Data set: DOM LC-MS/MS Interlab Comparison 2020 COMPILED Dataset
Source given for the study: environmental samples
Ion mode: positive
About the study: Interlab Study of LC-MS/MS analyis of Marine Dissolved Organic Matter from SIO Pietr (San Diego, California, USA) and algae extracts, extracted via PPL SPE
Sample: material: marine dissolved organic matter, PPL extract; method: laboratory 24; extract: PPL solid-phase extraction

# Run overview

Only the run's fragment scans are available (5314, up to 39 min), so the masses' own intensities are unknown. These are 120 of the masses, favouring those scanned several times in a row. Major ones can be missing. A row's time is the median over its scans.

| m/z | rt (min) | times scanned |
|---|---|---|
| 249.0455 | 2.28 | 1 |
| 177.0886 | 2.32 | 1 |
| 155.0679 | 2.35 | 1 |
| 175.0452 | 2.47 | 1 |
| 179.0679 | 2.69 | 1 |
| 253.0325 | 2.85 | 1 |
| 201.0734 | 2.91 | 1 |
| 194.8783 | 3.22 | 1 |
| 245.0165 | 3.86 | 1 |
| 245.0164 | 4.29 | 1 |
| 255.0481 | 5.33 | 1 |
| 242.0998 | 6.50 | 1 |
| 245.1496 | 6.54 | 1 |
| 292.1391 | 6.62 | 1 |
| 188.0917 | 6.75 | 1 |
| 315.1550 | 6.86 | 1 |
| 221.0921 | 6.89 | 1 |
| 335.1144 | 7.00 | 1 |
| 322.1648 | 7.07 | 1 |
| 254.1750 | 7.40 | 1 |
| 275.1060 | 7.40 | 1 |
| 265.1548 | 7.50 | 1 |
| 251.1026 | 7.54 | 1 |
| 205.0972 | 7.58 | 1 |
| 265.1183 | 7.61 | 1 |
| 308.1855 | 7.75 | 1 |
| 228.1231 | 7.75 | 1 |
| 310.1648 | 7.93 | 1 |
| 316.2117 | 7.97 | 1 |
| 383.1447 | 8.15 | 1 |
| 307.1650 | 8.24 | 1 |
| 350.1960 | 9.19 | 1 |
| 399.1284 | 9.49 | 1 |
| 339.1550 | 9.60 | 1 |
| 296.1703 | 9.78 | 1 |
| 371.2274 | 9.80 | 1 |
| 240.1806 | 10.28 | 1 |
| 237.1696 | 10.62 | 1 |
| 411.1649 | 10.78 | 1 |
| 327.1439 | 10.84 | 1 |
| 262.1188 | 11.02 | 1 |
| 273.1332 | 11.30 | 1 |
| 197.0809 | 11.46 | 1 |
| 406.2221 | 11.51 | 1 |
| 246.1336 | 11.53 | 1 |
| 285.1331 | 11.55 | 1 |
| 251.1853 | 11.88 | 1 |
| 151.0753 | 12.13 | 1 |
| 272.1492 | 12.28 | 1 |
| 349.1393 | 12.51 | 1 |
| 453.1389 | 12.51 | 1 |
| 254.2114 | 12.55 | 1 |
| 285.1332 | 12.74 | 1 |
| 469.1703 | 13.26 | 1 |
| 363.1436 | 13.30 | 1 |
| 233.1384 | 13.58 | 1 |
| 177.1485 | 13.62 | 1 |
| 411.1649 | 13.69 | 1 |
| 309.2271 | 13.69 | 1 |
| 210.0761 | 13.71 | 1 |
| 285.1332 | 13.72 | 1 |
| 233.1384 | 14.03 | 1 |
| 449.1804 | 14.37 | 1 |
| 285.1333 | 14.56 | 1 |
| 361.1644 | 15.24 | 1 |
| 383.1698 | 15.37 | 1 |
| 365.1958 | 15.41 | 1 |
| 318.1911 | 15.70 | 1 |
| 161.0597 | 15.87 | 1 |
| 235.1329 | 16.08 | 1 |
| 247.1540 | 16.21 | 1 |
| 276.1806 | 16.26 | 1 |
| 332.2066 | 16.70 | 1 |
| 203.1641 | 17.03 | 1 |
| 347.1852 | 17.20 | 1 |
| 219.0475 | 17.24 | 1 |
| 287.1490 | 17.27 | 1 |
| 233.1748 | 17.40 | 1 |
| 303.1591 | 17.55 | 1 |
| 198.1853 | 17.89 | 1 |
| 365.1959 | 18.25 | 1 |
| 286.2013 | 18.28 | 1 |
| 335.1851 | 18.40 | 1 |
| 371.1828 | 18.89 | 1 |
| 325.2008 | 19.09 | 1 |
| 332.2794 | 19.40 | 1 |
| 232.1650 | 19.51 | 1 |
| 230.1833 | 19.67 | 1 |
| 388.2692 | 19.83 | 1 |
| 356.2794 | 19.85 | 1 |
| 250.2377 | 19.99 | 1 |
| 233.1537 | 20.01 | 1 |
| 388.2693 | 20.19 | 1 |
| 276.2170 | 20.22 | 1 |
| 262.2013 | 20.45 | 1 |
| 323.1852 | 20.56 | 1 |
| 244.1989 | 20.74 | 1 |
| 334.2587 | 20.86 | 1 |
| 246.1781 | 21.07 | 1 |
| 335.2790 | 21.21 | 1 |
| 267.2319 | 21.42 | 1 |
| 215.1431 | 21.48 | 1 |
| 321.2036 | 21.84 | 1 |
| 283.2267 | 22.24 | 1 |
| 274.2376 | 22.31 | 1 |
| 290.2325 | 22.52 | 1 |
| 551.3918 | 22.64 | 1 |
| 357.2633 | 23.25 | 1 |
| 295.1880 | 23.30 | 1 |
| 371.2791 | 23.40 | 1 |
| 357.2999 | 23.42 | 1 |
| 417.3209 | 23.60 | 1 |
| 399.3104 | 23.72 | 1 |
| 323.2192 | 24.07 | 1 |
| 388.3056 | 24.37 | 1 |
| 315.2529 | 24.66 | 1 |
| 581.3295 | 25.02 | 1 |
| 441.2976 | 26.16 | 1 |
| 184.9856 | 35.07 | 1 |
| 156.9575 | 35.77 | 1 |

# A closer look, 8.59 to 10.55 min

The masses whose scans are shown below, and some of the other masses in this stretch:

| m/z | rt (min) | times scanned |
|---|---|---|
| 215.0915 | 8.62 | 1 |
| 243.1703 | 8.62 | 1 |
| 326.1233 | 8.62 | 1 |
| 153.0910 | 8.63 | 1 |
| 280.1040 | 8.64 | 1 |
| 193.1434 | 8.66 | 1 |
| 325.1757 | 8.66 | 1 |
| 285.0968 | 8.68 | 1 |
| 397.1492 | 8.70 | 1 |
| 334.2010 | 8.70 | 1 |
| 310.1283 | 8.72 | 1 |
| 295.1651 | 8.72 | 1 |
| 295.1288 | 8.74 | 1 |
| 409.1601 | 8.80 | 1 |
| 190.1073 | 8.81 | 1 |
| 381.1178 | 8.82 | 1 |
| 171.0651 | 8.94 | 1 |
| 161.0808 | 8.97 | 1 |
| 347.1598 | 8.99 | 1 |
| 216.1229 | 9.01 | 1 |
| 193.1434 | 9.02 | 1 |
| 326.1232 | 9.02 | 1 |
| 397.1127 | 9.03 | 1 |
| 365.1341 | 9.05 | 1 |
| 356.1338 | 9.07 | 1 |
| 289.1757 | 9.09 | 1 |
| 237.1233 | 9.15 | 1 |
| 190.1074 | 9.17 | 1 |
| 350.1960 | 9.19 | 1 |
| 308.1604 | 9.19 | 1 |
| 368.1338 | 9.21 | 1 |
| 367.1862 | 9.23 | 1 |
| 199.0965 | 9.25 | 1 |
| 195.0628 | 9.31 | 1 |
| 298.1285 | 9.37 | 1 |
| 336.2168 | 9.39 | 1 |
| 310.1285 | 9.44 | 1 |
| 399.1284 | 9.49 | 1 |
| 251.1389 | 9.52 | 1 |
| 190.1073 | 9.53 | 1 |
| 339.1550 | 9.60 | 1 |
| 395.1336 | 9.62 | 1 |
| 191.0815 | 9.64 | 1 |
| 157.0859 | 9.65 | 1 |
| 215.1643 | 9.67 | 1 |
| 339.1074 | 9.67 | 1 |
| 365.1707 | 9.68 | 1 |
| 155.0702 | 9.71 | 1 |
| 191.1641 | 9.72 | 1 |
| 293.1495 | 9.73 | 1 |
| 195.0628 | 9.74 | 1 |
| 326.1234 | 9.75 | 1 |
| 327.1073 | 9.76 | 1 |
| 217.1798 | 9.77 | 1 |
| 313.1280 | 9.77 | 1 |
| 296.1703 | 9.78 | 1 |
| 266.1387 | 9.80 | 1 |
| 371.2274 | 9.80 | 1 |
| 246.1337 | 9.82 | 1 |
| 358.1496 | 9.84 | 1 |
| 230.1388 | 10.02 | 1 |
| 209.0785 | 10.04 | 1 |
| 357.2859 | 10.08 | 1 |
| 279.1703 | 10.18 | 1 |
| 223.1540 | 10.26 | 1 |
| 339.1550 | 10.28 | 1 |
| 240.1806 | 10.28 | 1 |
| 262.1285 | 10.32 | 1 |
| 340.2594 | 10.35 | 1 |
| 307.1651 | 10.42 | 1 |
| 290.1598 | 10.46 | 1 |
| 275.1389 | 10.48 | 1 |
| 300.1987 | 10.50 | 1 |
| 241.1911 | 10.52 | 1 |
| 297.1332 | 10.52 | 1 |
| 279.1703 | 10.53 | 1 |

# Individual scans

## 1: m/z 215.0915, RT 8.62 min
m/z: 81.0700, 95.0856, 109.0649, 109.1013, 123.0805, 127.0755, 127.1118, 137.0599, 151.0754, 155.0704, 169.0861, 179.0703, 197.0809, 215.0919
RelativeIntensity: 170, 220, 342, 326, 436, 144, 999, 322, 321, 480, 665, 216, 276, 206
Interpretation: Ion C10H15O5+, likely [M+H]+ of C10H14O5; structure open. Estimated probability 0.78.
Annotated peaks:
m/z 215.0919 precursor
m/z 197.0809 C10H13O4+ loss of H2O
m/z 179.0703 C10H11O3+ loss of 2 H2O
m/z 169.0861 C9H13O3+ loss of CH2O2
m/z 155.0704 C8H11O3+ loss of C2H4O2
m/z 151.0754 C9H11O2+ loss of CH2O2 + H2O
m/z 137.0599 C8H9O2+ loss of C2H6O3
m/z 127.1118 C8H15O+ loss of C2O4
m/z 127.0755 C7H11O2+ loss of C3H4O3
m/z 123.0805 C8H11O+ loss of C2H4O4
m/z 109.1013 C8H13+
m/z 109.0649 C7H9O+
m/z 95.0856 C7H11+
m/z 81.0700 C6H9+

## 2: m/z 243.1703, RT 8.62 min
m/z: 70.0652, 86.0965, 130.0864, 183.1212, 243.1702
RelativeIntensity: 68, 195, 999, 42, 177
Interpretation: Ion C12H23N2O3+, likely [M+H]+ of C12H22N2O3; structure open. Estimated probability 0.96.
Ranked candidates for C12H22N2O3 [M+H]+:
CCC(C)C(N)C(=O)N1CCCC1C(=O)OC (in silico): 0.13
other: 0.87
Annotated peaks:
m/z 243.1702 precursor
m/z 130.0864 C6H12NO2+
m/z 86.0965 C5H12N+
m/z 70.0652 C4H8N+

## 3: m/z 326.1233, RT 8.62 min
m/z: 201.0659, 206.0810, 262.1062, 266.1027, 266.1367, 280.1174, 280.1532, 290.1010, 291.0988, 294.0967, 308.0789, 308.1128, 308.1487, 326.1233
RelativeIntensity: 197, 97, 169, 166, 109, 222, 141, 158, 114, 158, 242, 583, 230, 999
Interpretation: Ion C15H20NO7+, likely [M+H]+ of C15H19NO7; structure open. Estimated probability 0.92.
Ranked candidates for C15H19NO7 [M+H]+:
O=C(O)CCCC(NC(Cc1ccc(O)cc1)C(=O)O)C(=O)O: 0.10
other: 0.90
Annotated peaks:
m/z 326.1233 precursor
m/z 308.1128 C15H18NO6+ loss of H2O
m/z 294.0967 C14H16NO6+ loss of CH4O
m/z 280.1174 C14H18NO5+ loss of CH2O2
m/z 266.1027 C13H16NO5+ loss of C2H4O2
m/z 206.0810 C11H12NO3+

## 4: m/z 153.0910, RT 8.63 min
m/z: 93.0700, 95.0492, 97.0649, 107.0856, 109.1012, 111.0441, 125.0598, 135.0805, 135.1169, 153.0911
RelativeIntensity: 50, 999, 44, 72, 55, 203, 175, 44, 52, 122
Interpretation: Ion formula C9H13O2+; adduct and structure open. Estimated probability 1.00.
Ranked candidates for C9H12O2 [M+H]+:
4-(5-methyl-2-furanyl)-2-butanone, CC(=O)CCc1ccc(C)o1: 0.09
4-(2'-furyl-5'-methyl)-butan-2-one, CC(=O)CCCc1ccco1: 0.06
other: 0.85
Annotated peaks:
m/z 153.0911 precursor
m/z 135.0805 C9H11O+ loss of H2O
m/z 125.0598 C7H9O2+ loss of C2H4
m/z 111.0441 C6H7O2+ loss of C3H6
m/z 109.1012 C8H13+ loss of CO2
m/z 107.0856 C8H11+ loss of CH2O2
m/z 97.0649 C6H9O+ loss of C3H4O
m/z 95.0492 C6H7O+ loss of C3H6O
m/z 93.0700 C7H9+ loss of C2H4O2

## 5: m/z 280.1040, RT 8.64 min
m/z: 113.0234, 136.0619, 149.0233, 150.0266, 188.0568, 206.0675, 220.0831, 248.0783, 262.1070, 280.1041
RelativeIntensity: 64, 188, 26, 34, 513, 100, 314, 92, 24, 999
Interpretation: Ion C11H14N5O4+, likely [M+H]+ of C11H13N5O4; structure open. Estimated probability 0.97. Likely class: Carboxylic acids and derivatives.
Ranked candidates for C11H13N5O4 [M+H]+:
COC(=O)CC(Nc1ncnc2nc[nH]c12)C(=O)OC (in silico): 0.17
other: 0.83
Annotated peaks:
m/z 280.1041 precursor
m/z 248.0783 C10H10N5O3+ loss of CH4O
m/z 220.0831 C9H10N5O2+ loss of C2H4O2
m/z 206.0675 C8H8N5O2+ loss of C3H6O2
m/z 188.0568 C8H6N5O+ loss of C3H8O3
m/z 149.0233 C8H5O3+
m/z 136.0619 C5H6N5+
m/z 113.0234 C5H5O3+

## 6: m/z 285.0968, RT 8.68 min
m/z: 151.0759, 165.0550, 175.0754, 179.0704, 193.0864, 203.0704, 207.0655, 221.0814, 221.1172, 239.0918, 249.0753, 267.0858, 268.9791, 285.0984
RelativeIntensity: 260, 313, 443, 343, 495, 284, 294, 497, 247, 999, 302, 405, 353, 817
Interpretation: Ion C13H17O7+, likely [M+H]+ of C13H16O7; structure open. Estimated probability 0.89.
Annotated peaks:
m/z 285.0984 precursor
m/z 267.0858 C13H15O6+ loss of H2O
m/z 249.0753 C13H13O5+ loss of 2 H2O
m/z 239.0918 C12H15O5+ loss of CH2O2
m/z 221.0814 C12H13O4+ loss of CH2O2 + H2O
m/z 207.0655 C11H11O4+ loss of C2H6O3
m/z 203.0704 C12H11O3+
m/z 193.0864 C11H13O3+ loss of C2H4O4
m/z 179.0704 C10H11O3+
m/z 175.0754 C11H11O2+
m/z 165.0550 C9H9O3+
m/z 151.0759 C9H11O2+

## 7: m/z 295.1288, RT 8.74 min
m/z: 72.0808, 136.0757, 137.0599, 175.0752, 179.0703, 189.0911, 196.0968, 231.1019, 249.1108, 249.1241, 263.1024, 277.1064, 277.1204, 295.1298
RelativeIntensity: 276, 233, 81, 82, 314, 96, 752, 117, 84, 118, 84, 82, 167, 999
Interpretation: Ion formula C14H19N2O5+; adduct and structure open. Estimated probability 1.00.
Annotated peaks:
m/z 295.1298 precursor
m/z 263.1024 C13H15N2O4+ loss of CH4O
m/z 249.1241 C13H17N2O3+ loss of CH2O2
m/z 196.0968 C10H14NO3+ loss of C4H5NO2
m/z 189.0911 C12H13O2+
m/z 179.0703 C10H11O3+
m/z 175.0752 C11H11O2+
m/z 137.0599 C8H9O2+
m/z 136.0757 C8H10NO+
m/z 72.0808 C4H10N+

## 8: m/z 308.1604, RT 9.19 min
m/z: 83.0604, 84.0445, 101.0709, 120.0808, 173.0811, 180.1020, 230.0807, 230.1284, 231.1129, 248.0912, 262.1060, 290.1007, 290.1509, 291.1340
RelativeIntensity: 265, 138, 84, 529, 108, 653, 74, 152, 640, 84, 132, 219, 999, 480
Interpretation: Ion C15H22N3O4+, likely [M+H]+ of C15H21N3O4; structure open. Estimated probability 0.96.
Ranked candidates for C15H21N3O4 [M+H]+:
COC(=O)C(Cc1ccccc1)NC(=O)C(N)CCC(N)=O (in silico): 0.16
other: 0.84
Annotated peaks:
m/z 291.1340 C15H19N2O4+ loss of NH3
m/z 290.1509 C15H20N3O3+ loss of H2O
m/z 248.0912 C13H14NO4+ loss of C2H8N2
m/z 231.1129 C13H15N2O2+ loss of C2H7NO2
m/z 230.1284 C13H16N3O+ loss of C2H6O3
m/z 230.0807 C13H12NO3+
m/z 180.1020 C10H14NO2+
m/z 173.0811 C8H13O4+
m/z 120.0808 C8H10N+
m/z 101.0709 C4H9N2O+
m/z 84.0445 C4H6NO+
m/z 83.0604 C4H7N2+

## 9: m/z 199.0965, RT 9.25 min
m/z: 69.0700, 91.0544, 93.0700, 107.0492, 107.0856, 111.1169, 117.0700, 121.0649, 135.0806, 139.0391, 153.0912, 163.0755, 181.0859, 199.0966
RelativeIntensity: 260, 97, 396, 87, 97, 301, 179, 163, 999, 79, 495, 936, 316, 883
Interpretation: Level 3: related to the [M+H]+ ion of Hydroxyphenyllactic acid, O=C(O)C(O)Cc1ccc(O)cc1, with +CH4 (+16.0313 Da). Likely C10H14O4, observed as [M+H]+. The scaffold is a hypothesis.
Annotated peaks:
m/z 199.0966 precursor
m/z 181.0859 C10H13O3+ loss of H2O
m/z 163.0755 C10H11O2+ loss of 2 H2O
m/z 153.0912 C9H13O2+ loss of CH2O2
m/z 135.0806 C9H11O+ loss of CH2O2 + H2O
m/z 121.0649 C8H9O+ loss of C2H6O3
m/z 111.1169 C8H15+ loss of C2O4
m/z 107.0856 C8H11+ loss of C2H4O4
m/z 107.0492 C7H7O+ loss of C3H8O3
m/z 93.0700 C7H9+
m/z 91.0544 C7H7+

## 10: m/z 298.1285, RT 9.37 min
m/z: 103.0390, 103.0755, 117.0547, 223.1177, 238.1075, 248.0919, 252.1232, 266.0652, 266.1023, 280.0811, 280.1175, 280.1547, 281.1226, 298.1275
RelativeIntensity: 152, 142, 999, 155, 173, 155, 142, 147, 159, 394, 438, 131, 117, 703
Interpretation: Ion formula C14H20NO6+; adduct and structure open. Estimated probability 1.00.
Annotated peaks:
m/z 298.1275 precursor
m/z 280.1175 C14H18NO5+ loss of H2O
m/z 266.1023 C13H16NO5+ loss of CH4O
m/z 252.1232 C13H18NO4+ loss of CH2O2
m/z 248.0919 C13H14NO4+
m/z 238.1075 C12H16NO4+ loss of C2H4O2
m/z 117.0547 C5H9O3+
m/z 103.0755 C5H11O2+
m/z 103.0390 C4H7O3+

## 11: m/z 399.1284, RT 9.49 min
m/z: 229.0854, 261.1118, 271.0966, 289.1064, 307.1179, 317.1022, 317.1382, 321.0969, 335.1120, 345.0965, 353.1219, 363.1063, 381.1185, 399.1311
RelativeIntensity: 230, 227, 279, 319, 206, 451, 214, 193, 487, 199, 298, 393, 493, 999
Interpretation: Ion C18H23O10+, likely [M+H]+ of C18H22O10; structure open. Estimated probability 0.92.
Annotated peaks:
m/z 399.1311 precursor
m/z 381.1185 C18H21O9+ loss of H2O
m/z 345.0965 C18H17O7+ loss of 3 H2O
m/z 335.1120 C17H19O7+ loss of CH2O2 + H2O
m/z 321.0969 C16H17O7+ loss of C2H6O3
m/z 317.1022 C17H17O6+
m/z 307.1179 C16H19O6+ loss of C2H4O4
m/z 289.1064 C16H17O5+
m/z 271.0966 C16H15O4+
m/z 261.1118 C15H17O4+
m/z 229.0854 C14H13O3+

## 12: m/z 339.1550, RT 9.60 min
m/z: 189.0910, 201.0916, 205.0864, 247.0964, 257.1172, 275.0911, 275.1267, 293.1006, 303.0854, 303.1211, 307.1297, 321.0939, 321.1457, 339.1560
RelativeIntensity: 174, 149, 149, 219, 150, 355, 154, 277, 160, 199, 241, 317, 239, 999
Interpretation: Tentative composition C16H23N2O6+. This ion alone may not settle the call. Estimated probability 0.52.
Annotated peaks:
m/z 339.1560 precursor
m/z 321.1457 C16H21N2O5+ loss of H2O
m/z 307.1297 C15H19N2O5+ loss of CH4O
m/z 275.0911 C15H15O5+
m/z 247.0964 C14H15O4+ loss of C2H8N2O2
m/z 205.0864 C12H13O3+
m/z 201.0916 C13H13O2+
m/z 189.0910 C12H13O2+

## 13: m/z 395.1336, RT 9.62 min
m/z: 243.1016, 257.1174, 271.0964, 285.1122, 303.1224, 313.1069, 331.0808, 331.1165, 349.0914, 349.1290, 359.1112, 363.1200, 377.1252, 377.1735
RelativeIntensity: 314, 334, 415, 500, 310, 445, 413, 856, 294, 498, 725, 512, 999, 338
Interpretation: Precursor loses CH2O2 to 349.1290, C2H6O to 349.0914.

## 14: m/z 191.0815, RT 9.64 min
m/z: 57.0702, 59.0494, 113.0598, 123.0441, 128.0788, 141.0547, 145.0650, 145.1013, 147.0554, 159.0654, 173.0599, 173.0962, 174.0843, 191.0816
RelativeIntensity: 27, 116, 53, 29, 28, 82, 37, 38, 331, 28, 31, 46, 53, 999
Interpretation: Ion C10H11N2O2+, likely [M+H]+ of C10H10N2O2; structure open. Estimated probability 0.75.
Ranked candidates for C10H10N2O2 [M+H]+:
3-(2-Hydroxyethyl)quinazolin-4(3H)-one, O=c1c2ccccc2ncn1CCO: 0.35
other: 0.65
Annotated peaks:
m/z 191.0816 precursor
m/z 147.0554 C8H7N2O+ loss of C2H4O
m/z 123.0441 C7H7O2+ loss of C3H4N2
m/z 113.0598 C6H9O2+ loss of C4H2N2
m/z 59.0494 C3H7O+

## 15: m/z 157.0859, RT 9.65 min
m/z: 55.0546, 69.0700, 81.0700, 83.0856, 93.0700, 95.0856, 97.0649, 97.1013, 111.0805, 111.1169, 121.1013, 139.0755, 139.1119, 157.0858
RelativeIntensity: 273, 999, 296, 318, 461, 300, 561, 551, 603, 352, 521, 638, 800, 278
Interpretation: Ion C8H13O3+, likely [M+H]+ of C8H12O3; structure open. Estimated probability 0.76.
Annotated peaks:
m/z 157.0858 precursor
m/z 139.0755 C8H11O2+ loss of H2O
m/z 111.0805 C7H11O+ loss of CH2O2
m/z 97.0649 C6H9O+ loss of C2H4O2
m/z 95.0856 C7H11+ loss of CH2O3
m/z 93.0700 C7H9+ loss of CH2O2 + H2O
m/z 83.0856 C6H11+ loss of C2H2O3
m/z 81.0700 C6H9+ loss of C2H4O3
m/z 69.0700 C5H9+ loss of C3H4O3
m/z 55.0546 C4H7+

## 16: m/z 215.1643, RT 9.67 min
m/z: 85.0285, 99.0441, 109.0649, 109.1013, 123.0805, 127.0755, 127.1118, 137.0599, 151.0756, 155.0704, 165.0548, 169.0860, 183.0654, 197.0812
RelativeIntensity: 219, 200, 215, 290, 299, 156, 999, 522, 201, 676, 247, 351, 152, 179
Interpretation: Ion C12H23O3+, likely [M+H]+ of C12H22O3; structure open.

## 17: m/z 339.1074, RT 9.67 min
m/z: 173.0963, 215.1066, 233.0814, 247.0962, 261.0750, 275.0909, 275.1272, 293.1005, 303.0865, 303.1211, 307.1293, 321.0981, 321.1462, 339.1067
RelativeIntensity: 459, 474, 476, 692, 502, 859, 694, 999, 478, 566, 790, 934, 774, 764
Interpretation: Tentative composition C16H19O8+. Estimated probability 0.67.
Annotated peaks:
m/z 339.1067 precursor
m/z 321.0981 C16H17O7+ loss of H2O
m/z 303.0865 C16H15O6+ loss of 2 H2O
m/z 275.0909 C15H15O5+ loss of CH2O2 + H2O
m/z 261.0750 C14H13O5+ loss of C2H6O3
m/z 247.0962 C14H15O4+ loss of C2H4O4
m/z 233.0814 C13H13O4+
m/z 215.1066 C14H15O2+
m/z 173.0963 C12H13O+

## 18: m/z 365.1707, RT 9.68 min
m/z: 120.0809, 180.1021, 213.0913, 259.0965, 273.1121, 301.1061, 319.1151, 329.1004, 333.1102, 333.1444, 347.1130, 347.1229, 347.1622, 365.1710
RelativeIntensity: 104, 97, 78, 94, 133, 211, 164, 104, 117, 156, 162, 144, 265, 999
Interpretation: Tentative composition C18H25N2O6+. This spectrum alone may not be enough to confirm it. Estimated probability 0.79.
Annotated peaks:
m/z 365.1710 precursor
m/z 333.1444 C17H21N2O5+ loss of CH4O
m/z 273.1121 C16H17O4+ loss of C2H8N2O2
m/z 259.0965 C15H15O4+
m/z 213.0913 C14H13O2+
m/z 180.1021 C10H14NO2+
m/z 120.0809 C8H10N+

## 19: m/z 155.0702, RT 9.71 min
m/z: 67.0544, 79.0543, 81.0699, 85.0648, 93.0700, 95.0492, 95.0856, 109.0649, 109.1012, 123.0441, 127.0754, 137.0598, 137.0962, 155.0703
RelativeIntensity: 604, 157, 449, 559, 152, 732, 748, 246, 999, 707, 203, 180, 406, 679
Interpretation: Ion formula C8H11O3+; adduct and structure open. May be an in-source fragment. Estimated probability 1.00.
Annotated peaks:
m/z 155.0703 precursor
m/z 137.0598 C8H9O2+ loss of H2O
m/z 127.0754 C7H11O2+ loss of CO
m/z 123.0441 C7H7O2+ loss of CH4O
m/z 109.0649 C7H9O+ loss of CH2O2
m/z 95.0492 C6H7O+ loss of C2H4O2
m/z 93.0700 C7H9+ loss of CH2O3
m/z 85.0648 C5H9O+ loss of C3H2O2
m/z 81.0699 C6H9+ loss of C2H2O3
m/z 79.0543 C6H7+ loss of C2H4O3
m/z 67.0544 C5H7+ loss of C3H4O3

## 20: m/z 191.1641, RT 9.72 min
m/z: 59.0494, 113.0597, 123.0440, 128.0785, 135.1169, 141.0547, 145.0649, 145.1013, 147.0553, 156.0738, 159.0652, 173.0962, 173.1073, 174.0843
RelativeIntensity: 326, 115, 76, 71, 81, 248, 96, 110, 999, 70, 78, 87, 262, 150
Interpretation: Ion formula C10H23O3+; adduct and structure open. A better scan would help confirm this.

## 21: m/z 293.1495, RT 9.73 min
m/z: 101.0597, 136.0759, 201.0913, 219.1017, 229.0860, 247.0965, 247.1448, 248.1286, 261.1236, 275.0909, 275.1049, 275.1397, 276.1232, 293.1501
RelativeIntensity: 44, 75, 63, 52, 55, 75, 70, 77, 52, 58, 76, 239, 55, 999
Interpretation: Ion formula C15H21N2O4+; adduct and structure open. A better scan would help confirm this. Estimated probability 0.96.
Annotated peaks:
m/z 293.1501 precursor
m/z 276.1232 C15H18NO4+ loss of NH3
m/z 275.1397 C15H19N2O3+ loss of H2O
m/z 261.1236 C14H17N2O3+ loss of CH4O
m/z 248.1286 C14H18NO3+ loss of CH3NO
m/z 247.1448 C14H19N2O2+ loss of CH2O2
m/z 247.0965 C14H15O4+ loss of CH6N2
m/z 229.0860 C14H13O3+
m/z 219.1017 C13H15O3+ loss of C2H6N2O
m/z 201.0913 C13H13O2+ loss of C2H8N2O2
m/z 136.0759 C8H10NO+
m/z 101.0597 C5H9O2+

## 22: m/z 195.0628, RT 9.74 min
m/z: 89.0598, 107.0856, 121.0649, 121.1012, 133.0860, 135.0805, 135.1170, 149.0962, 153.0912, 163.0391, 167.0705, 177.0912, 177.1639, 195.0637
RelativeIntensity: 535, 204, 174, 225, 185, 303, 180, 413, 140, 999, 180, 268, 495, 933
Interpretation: Ion formula C8H12NaO4+; adduct and structure open. This ion alone may not settle the call.

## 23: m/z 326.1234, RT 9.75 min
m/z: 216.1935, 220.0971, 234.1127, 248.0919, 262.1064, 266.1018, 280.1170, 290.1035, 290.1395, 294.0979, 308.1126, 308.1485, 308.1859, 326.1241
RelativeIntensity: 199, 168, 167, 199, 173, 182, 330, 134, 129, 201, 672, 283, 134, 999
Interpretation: Ion C15H20NO7+, likely [M+H]+ of C15H19NO7; structure open. Estimated probability 0.89.
Annotated peaks:
m/z 326.1241 precursor
m/z 308.1126 C15H18NO6+ loss of H2O
m/z 294.0979 C14H16NO6+ loss of CH4O
m/z 290.1035 C15H16NO5+ loss of 2 H2O
m/z 266.1018 C13H16NO5+ loss of C2H4O2
m/z 248.0919 C13H14NO4+ loss of C2H6O3
m/z 234.1127 C13H16NO3+ loss of C2H4O4
m/z 220.0971 C12H14NO3+

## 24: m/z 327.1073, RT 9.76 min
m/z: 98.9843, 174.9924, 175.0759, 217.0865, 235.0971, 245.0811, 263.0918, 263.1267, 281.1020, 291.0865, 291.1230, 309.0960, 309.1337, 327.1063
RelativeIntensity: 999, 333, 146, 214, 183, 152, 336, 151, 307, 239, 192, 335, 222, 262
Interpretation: Ion C15H19O8+, likely [M+H]+ of C15H18O8; structure open. Estimated probability 0.79.
Annotated peaks:
m/z 327.1063 precursor
m/z 291.0865 C15H15O6+ loss of 2 H2O
m/z 281.1020 C14H17O6+ loss of CH2O2
m/z 263.0918 C14H15O5+ loss of CH2O2 + H2O
m/z 245.0811 C14H13O4+
m/z 235.0971 C13H15O4+ loss of C2H4O4
m/z 217.0865 C13H13O3+
m/z 175.0759 C11H11O2+

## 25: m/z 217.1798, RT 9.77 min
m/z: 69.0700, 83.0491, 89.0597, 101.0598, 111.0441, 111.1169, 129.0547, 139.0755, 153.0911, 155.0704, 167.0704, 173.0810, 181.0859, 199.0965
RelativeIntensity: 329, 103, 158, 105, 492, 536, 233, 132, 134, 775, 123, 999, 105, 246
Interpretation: Ion C12H25O3+, likely [M+H]+ of C12H24O3; structure open.

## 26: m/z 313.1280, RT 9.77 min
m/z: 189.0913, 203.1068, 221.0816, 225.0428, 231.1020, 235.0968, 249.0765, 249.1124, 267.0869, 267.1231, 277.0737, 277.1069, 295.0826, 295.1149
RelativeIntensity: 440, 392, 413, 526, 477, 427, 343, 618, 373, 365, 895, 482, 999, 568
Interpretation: Ion C15H21O7+, likely [M+H]+ of C15H20O7; structure open. Estimated probability 0.95.
Annotated peaks:
m/z 277.1069 C15H17O5+ loss of 2 H2O
m/z 267.1231 C14H19O5+ loss of CH2O2
m/z 267.0869 C13H15O6+ loss of C2H6O
m/z 249.1124 C14H17O4+ loss of CH2O2 + H2O
m/z 249.0765 C13H13O5+
m/z 235.0968 C13H15O4+ loss of C2H6O3
m/z 231.1020 C14H15O3+
m/z 221.0816 C12H13O4+ loss of C3H8O3
m/z 203.1068 C13H15O2+
m/z 189.0913 C12H13O2+

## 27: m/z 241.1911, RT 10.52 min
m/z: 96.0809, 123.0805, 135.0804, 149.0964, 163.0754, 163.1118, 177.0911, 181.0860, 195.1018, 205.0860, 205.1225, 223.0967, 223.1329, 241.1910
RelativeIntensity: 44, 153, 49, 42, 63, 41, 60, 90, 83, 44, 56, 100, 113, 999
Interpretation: Fragments with one fitting formula: 123.0805 C8H11O+, 96.0809 C6H10N+.

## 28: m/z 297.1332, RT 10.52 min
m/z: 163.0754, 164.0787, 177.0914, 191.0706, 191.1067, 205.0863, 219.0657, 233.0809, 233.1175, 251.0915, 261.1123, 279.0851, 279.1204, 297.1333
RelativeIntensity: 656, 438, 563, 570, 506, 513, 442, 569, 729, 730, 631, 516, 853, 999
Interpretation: Ion C15H21O6+, likely [M+H]+ of C15H20O6; structure open. Estimated probability 0.98.
Annotated peaks:
m/z 297.1333 precursor
m/z 261.1123 C15H17O4+ loss of 2 H2O
m/z 251.0915 C13H15O5+ loss of C2H6O
m/z 233.1175 C14H17O3+ loss of CH2O2 + H2O
m/z 233.0809 C13H13O4+
m/z 219.0657 C12H11O4+
m/z 205.0863 C12H13O3+ loss of C3H8O3
m/z 191.1067 C12H15O2+
m/z 191.0706 C11H11O3+
m/z 177.0914 C11H13O2+
m/z 163.0754 C10H11O2+

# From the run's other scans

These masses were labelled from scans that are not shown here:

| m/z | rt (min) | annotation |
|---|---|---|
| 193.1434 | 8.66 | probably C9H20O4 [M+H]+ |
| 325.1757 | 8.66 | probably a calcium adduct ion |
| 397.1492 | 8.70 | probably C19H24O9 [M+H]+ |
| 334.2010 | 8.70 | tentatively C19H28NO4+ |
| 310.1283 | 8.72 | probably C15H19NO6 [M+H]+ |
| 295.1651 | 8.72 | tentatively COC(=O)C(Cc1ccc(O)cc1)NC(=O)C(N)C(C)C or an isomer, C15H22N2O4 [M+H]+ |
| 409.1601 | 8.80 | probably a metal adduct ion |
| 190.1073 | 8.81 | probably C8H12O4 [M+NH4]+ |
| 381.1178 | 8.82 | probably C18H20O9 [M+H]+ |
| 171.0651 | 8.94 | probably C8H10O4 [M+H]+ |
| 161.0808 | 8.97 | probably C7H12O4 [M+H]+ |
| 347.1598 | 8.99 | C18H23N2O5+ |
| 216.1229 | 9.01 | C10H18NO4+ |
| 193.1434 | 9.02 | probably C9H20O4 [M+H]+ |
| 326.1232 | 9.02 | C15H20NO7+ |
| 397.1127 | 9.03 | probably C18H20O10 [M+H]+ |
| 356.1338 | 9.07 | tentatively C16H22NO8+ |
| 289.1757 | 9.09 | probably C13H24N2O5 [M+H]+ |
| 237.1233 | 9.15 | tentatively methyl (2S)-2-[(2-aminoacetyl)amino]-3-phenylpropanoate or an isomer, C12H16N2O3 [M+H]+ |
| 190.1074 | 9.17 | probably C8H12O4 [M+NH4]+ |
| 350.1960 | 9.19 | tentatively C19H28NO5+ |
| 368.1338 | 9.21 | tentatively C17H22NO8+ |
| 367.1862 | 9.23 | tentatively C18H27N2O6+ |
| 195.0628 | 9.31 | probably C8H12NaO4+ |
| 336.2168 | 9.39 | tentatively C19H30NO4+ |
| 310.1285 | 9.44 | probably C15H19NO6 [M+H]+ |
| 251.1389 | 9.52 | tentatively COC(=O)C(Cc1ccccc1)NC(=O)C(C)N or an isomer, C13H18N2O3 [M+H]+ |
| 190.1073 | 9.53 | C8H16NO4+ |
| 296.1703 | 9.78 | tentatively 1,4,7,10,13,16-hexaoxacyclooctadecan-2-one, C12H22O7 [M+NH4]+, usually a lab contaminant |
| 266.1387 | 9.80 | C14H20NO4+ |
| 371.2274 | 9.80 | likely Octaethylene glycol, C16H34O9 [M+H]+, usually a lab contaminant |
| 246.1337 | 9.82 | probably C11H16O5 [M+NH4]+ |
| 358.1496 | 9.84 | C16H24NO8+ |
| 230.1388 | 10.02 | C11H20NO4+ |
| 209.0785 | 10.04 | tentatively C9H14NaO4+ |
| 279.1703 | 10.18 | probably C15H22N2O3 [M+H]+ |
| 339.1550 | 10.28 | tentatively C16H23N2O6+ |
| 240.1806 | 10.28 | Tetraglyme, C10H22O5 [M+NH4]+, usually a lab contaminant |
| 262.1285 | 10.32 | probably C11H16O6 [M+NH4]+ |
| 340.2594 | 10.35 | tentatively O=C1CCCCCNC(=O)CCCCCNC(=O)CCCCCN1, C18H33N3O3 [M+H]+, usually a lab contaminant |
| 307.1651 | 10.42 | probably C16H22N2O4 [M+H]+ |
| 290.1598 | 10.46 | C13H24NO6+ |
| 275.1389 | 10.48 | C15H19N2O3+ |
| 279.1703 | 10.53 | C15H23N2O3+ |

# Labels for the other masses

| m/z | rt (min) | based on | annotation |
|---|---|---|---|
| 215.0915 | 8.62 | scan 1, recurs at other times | probably C10H14O5 [M+H]+ (perhaps background, or a peak's tail) |
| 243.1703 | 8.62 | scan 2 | probably C12H22N2O3 [M+H]+ |
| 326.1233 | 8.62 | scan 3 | probably C15H19NO7 [M+H]+ |
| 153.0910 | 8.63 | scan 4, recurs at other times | C9H13O2+ (perhaps background, or a peak's tail) |
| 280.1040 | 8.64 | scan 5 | probably C11H13N5O4 [M+H]+ |
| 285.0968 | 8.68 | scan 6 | probably C13H16O7 [M+H]+ |
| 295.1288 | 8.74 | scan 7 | C14H19N2O5+ |
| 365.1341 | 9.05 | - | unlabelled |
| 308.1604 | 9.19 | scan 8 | probably C15H21N3O4 [M+H]+ |
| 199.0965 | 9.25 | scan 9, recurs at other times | probably C10H14O4 [M+H]+ (perhaps background, or a peak's tail) |
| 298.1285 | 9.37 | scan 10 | C14H20NO6+ |
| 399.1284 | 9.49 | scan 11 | probably C18H22O10 [M+H]+ |
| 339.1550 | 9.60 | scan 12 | tentatively C16H23N2O6+ |
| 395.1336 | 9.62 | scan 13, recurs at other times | unlabelled (perhaps background, or a peak's tail) |
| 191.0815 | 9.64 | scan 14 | probably C10H10N2O2 [M+H]+ |
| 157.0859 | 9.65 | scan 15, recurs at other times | probably C8H12O3 [M+H]+ (perhaps background, or a peak's tail) |
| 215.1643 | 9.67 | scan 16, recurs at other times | probably C12H22O3 [M+H]+ (perhaps background, or a peak's tail) |
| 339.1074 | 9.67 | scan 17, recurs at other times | tentatively C16H19O8+ (perhaps background, or a peak's tail) |
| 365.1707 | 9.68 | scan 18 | tentatively C18H25N2O6+ |
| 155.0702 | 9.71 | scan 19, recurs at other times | C8H11O3+ (perhaps background, or a peak's tail) |
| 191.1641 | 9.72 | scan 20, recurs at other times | probably C10H23O3+ (perhaps background, or a peak's tail) |
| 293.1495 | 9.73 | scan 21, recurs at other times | probably C15H21N2O4+ (perhaps background, or a peak's tail) |
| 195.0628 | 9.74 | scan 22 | probably C8H12NaO4+ |
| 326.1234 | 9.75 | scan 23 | probably C15H19NO7 [M+H]+ |
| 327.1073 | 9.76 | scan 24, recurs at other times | probably C15H18O8 [M+H]+ (perhaps background, or a peak's tail) |
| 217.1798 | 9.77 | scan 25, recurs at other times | probably C12H24O3 [M+H]+ (perhaps background, or a peak's tail) |
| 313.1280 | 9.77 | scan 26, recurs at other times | probably C15H20O7 [M+H]+ (perhaps background, or a peak's tail) |
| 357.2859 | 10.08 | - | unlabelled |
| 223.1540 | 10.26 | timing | probably [M+H]+ of the molecule that gives 240.1806 (Tetraglyme), usually a lab contaminant |
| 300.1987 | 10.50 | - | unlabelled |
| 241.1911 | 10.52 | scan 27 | unlabelled |
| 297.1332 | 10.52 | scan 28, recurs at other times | probably C15H20O6 [M+H]+ (perhaps background, or a peak's tail) |

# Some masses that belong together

- At 10.28 min, 2 masses probably come from one molecule, Tetraglyme (C10H22O5), usually a lab contaminant: 240.1806 [M+NH4]+ and 223.1540 [M+H]+.